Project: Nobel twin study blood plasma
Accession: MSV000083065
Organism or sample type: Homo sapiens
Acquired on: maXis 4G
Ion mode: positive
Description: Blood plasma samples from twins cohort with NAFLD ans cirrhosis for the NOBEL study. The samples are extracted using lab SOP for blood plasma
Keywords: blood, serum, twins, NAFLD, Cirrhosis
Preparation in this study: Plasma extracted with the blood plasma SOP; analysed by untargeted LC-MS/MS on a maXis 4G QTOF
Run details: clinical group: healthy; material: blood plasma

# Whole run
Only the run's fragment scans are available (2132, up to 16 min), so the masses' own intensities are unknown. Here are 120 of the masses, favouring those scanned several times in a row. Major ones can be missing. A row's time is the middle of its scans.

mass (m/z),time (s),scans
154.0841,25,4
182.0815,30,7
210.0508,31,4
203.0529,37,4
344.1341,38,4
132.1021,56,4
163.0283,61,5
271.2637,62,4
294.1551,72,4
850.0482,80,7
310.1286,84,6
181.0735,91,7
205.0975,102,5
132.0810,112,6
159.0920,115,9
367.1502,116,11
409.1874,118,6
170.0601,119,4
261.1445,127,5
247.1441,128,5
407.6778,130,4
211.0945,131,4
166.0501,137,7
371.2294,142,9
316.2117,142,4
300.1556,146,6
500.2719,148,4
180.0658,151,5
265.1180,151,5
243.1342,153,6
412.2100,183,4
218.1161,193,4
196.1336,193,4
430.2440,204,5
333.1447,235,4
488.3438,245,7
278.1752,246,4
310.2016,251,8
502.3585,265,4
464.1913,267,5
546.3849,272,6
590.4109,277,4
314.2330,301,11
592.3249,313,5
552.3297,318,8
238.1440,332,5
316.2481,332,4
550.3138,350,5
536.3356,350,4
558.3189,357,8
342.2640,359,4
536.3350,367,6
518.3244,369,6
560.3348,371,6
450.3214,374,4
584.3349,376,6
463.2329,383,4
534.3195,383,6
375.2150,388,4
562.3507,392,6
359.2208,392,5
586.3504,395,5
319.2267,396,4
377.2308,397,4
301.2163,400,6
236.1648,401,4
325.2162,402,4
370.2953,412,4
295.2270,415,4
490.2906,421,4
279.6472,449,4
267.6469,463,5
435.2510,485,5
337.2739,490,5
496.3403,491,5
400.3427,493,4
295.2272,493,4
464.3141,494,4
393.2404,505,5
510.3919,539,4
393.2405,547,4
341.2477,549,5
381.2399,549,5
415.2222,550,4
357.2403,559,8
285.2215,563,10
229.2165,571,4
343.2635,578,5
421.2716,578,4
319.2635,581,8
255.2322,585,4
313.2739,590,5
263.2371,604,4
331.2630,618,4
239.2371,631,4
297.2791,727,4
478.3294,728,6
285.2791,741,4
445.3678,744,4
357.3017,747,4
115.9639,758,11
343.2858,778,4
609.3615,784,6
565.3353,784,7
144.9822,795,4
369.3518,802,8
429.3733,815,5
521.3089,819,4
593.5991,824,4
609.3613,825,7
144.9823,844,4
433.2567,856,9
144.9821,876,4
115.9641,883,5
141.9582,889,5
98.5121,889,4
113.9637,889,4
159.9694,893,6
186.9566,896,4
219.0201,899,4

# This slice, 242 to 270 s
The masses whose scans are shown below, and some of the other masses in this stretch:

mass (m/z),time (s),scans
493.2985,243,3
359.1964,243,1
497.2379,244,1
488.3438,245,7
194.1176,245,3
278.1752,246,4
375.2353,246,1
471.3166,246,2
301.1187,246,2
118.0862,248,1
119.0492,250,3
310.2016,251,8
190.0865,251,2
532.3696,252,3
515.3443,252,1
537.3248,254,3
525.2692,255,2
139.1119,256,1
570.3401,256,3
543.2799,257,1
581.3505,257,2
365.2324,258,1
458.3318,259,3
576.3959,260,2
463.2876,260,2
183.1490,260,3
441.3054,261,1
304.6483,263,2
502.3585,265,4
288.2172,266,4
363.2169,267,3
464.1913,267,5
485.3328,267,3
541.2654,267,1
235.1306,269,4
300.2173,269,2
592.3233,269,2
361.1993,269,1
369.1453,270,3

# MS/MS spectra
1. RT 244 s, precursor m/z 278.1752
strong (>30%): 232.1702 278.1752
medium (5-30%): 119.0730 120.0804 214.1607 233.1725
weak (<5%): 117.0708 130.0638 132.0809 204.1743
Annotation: C16H24NO3+; most likely C16H23NO3 as [M+H]+. No structure assigned. Class: Carboxylic acids and derivatives.
Structure candidates for C16H23NO3 [M+H]+, most likely first: CCCCCC(=O)CNC(Cc1ccccc1)C(=O)O (in silico), p=0.18; none of these, p=0.82
Peak assignments: 278.1752 C16H24NO3+ precursor; 232.1702 C15H22NO+; 120.0804 C8H10N+

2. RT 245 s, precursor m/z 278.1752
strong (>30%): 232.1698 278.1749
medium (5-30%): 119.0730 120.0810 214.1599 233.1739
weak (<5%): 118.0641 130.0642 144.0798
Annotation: C16H24NO3+; most likely C16H23NO3 as [M+H]+. No structure assigned. Class: Carboxylic acids and derivatives.
Structure candidates for C16H23NO3 [M+H]+, most likely first: CCCCCC(=O)CNC(Cc1ccccc1)C(=O)O (in silico), p=0.18; none of these, p=0.82
Peak assignments: 278.1749 C16H24NO3+ precursor; 232.1698 C15H22NO+; 214.1599 C15H20N+; 120.0810 C8H10N+

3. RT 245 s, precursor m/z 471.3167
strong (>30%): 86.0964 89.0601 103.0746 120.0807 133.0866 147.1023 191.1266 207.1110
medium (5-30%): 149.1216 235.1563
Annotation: Fragments with one fitting formula: 147.1023 C7H15O3+, 120.0807 C8H10N+, 89.0601 C4H9O2+, 86.0964 C5H12N+. Possible markers: 120.0807 (phenylalanine immonium), 89.0601 (polyethylene glycol unit), 86.0964 (leucine or isoleucine immonium). No formula scored well. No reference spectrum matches.

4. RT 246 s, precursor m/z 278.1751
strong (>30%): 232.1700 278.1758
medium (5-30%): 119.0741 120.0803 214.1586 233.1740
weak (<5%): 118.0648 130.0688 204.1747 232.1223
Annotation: C16H24NO3+; most likely C16H23NO3 as [M+H]+. No structure assigned. Class: Carboxylic acids and derivatives.
Structure candidates for C16H23NO3 [M+H]+, most likely first: CCCCCC(=O)CNC(Cc1ccccc1)C(=O)O (in silico), p=0.18; none of these, p=0.82
Peak assignments: 278.1758 C16H24NO3+ precursor; 232.1700 C15H22NO+; 214.1586 C15H20N+; 120.0803 C8H10N+

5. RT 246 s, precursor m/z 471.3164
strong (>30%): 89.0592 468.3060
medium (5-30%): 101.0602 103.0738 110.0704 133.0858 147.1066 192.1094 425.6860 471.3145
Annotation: Best ion formula, uncertain: C22H47O10+. Some main peaks are unassigned, so the spectrum may be mixed.

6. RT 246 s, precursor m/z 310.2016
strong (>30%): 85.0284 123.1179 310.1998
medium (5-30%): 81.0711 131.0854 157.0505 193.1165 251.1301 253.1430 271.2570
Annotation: The ion is C17H28NO4+.

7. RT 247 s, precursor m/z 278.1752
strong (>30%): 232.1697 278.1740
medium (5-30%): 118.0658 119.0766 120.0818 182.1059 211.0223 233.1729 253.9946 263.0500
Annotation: C16H24NO3+; most likely C16H23NO3 as [M+H]+. No structure assigned.
Peak assignments: 278.1740 C16H24NO3+ precursor; 232.1697 C15H22NO+; 120.0818 C8H10N+; 118.0658 C8H8N+

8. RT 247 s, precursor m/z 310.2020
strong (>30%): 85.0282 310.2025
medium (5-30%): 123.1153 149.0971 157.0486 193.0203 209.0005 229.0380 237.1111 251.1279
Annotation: Best ion formula, uncertain: C17H28NO4+. Class: Fatty Acyls.
Peak assignments: 310.2025 C17H28NO4+ precursor; 251.1279 C14H19O4+; 157.0486 C7H9O4+; 149.0971 C10H13O+; 85.0282 C4H5O2+

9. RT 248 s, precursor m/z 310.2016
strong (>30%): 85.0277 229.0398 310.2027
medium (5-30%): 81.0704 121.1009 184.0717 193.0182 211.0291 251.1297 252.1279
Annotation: The ion is C17H28NO4+.

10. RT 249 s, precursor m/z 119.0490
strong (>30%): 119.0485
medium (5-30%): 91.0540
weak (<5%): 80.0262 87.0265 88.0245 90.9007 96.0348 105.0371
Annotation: C8H7O+; most likely C8H6O as [M+H]+. No structure assigned.
Structure candidates for C8H6O [M+H]+, most likely first: Benzofuran, c1ccc2occc2c1, p=0.28; none of these, p=0.72
Peak assignments: 119.0485 C8H7O+ precursor; 91.0540 C7H7+

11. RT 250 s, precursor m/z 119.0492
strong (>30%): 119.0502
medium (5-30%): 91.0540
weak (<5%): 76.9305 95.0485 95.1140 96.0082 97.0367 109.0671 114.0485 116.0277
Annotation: The ion is C8H7O+.

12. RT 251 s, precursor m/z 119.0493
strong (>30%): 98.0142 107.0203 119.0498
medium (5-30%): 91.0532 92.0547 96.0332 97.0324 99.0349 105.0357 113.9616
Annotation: Best ion formula, uncertain: C8H7O+. A better scan would help confirm this.

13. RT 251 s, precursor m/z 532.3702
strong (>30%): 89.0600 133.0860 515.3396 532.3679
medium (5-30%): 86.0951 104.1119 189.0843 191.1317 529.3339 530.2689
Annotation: Best ion formula, uncertain: C24H54NO11+. The call may need more than this one scan.

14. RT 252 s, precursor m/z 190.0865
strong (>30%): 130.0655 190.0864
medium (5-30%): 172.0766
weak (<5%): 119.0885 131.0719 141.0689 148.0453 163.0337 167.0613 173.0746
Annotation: C11H12NO2+; most likely C11H11NO2 as [M+H]+. No structure assigned. Class: Indoles and derivatives.
Structure candidates for C11H11NO2 [M+H]+, most likely first: Indole-3-propionic acid, O=C(O)CCc1c[nH]c2ccccc12, p=0.36; none of these, p=0.64
Peak assignments: 190.0864 C11H12NO2+ precursor; 172.0766 C11H10NO+; 130.0655 C9H8N+

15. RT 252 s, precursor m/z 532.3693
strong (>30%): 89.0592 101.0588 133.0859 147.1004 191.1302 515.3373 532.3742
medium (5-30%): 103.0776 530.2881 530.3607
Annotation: Fragments with one fitting formula: 133.0859 C6H13O3+, 89.0592 C4H9O2+. Possible markers: 133.0859 (polyethylene glycol unit), 89.0592 (polyethylene glycol unit). No formula scored well. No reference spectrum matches.

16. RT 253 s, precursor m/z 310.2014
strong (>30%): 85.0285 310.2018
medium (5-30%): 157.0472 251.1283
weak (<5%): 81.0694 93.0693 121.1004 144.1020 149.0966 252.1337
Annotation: acylcarnitine; CAR 10:3; C17H27NO4; [M+H]+. The chain is known only by its carbons and double bonds.
Peak assignments: 310.2018 C17H28NO4+ precursor; 251.1283 C14H19O4+; 149.0966 C10H13O+; 144.1020 C7H14NO2+; 121.1004 C9H13+; 93.0693 C7H9+; 85.0285 C4H5O2+; 81.0694 C6H9+

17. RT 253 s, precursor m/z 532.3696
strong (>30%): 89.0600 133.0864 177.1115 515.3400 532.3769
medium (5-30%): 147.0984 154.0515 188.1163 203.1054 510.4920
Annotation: Fragments with one fitting formula: 133.0864 C6H13O3+, 89.0600 C4H9O2+. Possible markers: 133.0864 (polyethylene glycol unit), 89.0600 (polyethylene glycol unit). No formula scored well. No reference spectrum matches.

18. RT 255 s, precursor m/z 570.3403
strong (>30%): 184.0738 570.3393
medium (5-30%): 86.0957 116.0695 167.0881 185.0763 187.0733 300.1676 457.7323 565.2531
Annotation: Tentatively the lipid LPC 18:1;O3 (C26H52NO10P, [M+H]+). A better scan would help confirm this.
Peak assignments: 187.0733 C5H16O5P+; 184.0738 C5H15NO4P+; 86.0957 C5H12N+

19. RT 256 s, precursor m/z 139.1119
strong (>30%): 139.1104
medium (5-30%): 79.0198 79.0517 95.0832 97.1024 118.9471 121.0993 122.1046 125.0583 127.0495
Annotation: C9H15O+; most likely C9H14O as [M+H]+. No structure assigned.

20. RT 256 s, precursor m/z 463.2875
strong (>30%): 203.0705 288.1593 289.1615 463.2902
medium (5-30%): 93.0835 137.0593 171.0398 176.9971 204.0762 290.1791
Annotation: Fragments with one fitting formula: 171.0398 C6H7N2O4+. No formula scored well. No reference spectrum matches.

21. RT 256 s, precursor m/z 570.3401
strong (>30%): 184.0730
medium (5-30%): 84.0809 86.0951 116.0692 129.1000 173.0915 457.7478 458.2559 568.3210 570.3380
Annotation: Tentatively the lipid LPC 18:1;O3 (C26H52NO10P, [M+H]+). A better scan would help confirm this.
Peak assignments: 570.3380 C26H53NO10P+ precursor; 184.0730 C5H15NO4P+; 84.0809 C5H10N+

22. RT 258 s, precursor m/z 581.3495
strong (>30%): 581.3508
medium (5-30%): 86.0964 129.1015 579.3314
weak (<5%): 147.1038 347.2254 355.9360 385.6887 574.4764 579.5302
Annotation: Fragments with one fitting formula: 86.0964 C5H12N+. No formula scored well. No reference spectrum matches.

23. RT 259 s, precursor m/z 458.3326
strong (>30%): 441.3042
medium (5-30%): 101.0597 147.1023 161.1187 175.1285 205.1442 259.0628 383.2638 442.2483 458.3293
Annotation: Best ion formula, uncertain: C21H48NO9+. The call may need more than this one scan.
Peak assignments: 458.3293 C21H48NO9+ precursor; 441.3042 C21H45O9+; 383.2638 C18H39O8+; 205.1442 C10H21O4+; 147.1023 C7H15O3+; 101.0597 C5H9O2+

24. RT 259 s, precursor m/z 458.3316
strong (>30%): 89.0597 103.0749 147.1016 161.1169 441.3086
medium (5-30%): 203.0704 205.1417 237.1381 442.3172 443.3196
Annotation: Fragments with one fitting formula: 161.1169 C8H17O3+, 147.1016 C7H15O3+, 89.0597 C4H9O2+. Possible markers: 89.0597 (polyethylene glycol unit). No formula scored well. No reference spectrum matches.

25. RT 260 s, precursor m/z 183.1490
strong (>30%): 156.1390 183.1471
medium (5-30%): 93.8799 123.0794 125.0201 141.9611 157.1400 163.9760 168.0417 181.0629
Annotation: Best ion formula, uncertain: C10H19N2O+.

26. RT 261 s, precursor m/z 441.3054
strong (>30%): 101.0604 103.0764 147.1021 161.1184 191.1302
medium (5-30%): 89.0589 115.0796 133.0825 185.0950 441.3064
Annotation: Fragments with one fitting formula: 147.1021 C7H15O3+. No formula scored well. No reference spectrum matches.

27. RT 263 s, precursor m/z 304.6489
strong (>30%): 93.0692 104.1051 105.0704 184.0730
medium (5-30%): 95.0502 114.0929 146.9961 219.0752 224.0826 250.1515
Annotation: No formula scored well. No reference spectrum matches.

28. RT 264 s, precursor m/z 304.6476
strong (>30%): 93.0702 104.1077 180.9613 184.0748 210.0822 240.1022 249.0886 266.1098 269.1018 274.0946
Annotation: Fragments with one fitting formula: 93.0702 C7H9+. No formula scored well. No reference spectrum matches.

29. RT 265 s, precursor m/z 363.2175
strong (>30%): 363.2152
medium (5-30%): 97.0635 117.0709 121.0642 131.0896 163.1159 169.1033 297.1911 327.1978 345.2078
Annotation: C21H31O5+; most likely C21H30O5 as [M+H]+. No structure assigned.

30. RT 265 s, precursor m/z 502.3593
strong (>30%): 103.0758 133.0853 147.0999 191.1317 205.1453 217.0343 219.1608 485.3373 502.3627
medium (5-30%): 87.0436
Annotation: Fragments with one fitting formula: 103.0758 C5H11O2+, 87.0436 C4H7O2+. No formula scored well. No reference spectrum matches.

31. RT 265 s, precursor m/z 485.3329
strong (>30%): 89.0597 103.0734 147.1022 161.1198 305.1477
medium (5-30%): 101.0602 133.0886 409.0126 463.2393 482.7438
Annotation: Fragments with one fitting formula: 147.1022 C7H15O3+, 101.0602 C5H9O2+, 89.0597 C4H9O2+. Possible markers: 89.0597 (polyethylene glycol unit). No formula scored well. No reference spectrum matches.

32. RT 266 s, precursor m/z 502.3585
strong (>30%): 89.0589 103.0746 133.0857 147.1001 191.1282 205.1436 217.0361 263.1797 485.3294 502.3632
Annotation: Fragments with one fitting formula: 133.0857 C6H13O3+. Possible markers: 133.0857 (polyethylene glycol unit). No formula scored well. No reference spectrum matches.

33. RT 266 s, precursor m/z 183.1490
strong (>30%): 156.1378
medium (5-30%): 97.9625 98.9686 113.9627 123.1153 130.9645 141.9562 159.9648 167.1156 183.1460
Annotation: Best ion formula, uncertain: C10H19N2O+.
Peak assignments: 156.1378 C9H18NO+

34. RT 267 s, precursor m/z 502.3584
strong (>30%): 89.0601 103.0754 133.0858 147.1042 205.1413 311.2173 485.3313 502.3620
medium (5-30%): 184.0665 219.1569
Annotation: Mass differences fit NH3 to 485.3313. Fragments with one fitting formula: 133.0858 C6H13O3+, 103.0754 C5H11O2+, 89.0601 C4H9O2+. Possible markers: 133.0858 (polyethylene glycol unit), 89.0601 (polyethylene glycol unit). No formula scored well. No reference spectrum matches.

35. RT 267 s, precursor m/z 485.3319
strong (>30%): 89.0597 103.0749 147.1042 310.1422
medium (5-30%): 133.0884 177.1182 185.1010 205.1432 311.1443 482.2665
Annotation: Fragments with one fitting formula: 89.0597 C4H9O2+. Possible markers: 89.0597 (polyethylene glycol unit). No formula scored well. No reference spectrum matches.

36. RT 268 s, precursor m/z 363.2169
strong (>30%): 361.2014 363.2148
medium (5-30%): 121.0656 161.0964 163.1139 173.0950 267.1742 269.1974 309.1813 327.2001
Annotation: C21H31O5+; most likely C21H30O5 as [M+H]+. No structure assigned.

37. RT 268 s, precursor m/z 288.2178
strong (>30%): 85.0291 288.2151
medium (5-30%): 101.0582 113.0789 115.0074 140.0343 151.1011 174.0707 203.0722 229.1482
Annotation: No formula scored well. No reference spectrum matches.

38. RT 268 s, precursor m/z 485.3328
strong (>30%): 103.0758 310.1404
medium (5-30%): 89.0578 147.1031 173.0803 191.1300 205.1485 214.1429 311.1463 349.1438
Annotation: Fragments with one fitting formula: 103.0758 C5H11O2+. No formula scored well. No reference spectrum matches.

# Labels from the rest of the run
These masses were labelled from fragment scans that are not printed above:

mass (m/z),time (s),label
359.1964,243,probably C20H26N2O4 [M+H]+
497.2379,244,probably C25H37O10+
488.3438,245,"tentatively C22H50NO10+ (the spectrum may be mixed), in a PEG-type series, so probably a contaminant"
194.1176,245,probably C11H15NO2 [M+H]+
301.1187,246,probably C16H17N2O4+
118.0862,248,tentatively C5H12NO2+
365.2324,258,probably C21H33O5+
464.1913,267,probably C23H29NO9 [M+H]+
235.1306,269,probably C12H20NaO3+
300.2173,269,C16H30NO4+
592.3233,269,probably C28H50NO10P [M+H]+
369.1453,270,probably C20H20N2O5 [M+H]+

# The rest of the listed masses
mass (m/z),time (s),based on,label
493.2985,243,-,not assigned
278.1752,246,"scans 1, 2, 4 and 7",probably C16H23NO3 [M+H]+
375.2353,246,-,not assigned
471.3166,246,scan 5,tentatively C22H47O10+ (the spectrum may be mixed)
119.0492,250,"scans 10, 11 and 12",probably C8H6O [M+H]+
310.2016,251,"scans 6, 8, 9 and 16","CAR 10:3, C17H27NO4 [M+H]+"
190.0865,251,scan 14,probably C11H11NO2 [M+H]+
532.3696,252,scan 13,"tentatively C24H54NO11+, in a PEG-type series, so probably a contaminant"
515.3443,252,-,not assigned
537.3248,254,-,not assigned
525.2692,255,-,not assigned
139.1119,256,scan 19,probably C9H14O [M+H]+
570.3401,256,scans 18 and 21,"tentatively LPC 18:1;O3, C26H52NO10P [M+H]+"
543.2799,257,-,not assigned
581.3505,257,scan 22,not assigned
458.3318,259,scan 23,"tentatively C21H48NO9+, in a PEG-type series, so probably a contaminant"
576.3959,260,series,"likely a PEG-type polymer or detergent, one of a series with steps of C2H4O"
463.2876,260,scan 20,not assigned
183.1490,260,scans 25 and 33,tentatively C10H19N2O+
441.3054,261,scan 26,not assigned
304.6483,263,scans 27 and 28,not assigned
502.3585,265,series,"likely a PEG-type polymer or detergent, one of a series with steps of C2H4O"
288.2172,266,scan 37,not assigned
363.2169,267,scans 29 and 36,probably C21H30O5 [M+H]+
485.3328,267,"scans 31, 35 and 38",not assigned
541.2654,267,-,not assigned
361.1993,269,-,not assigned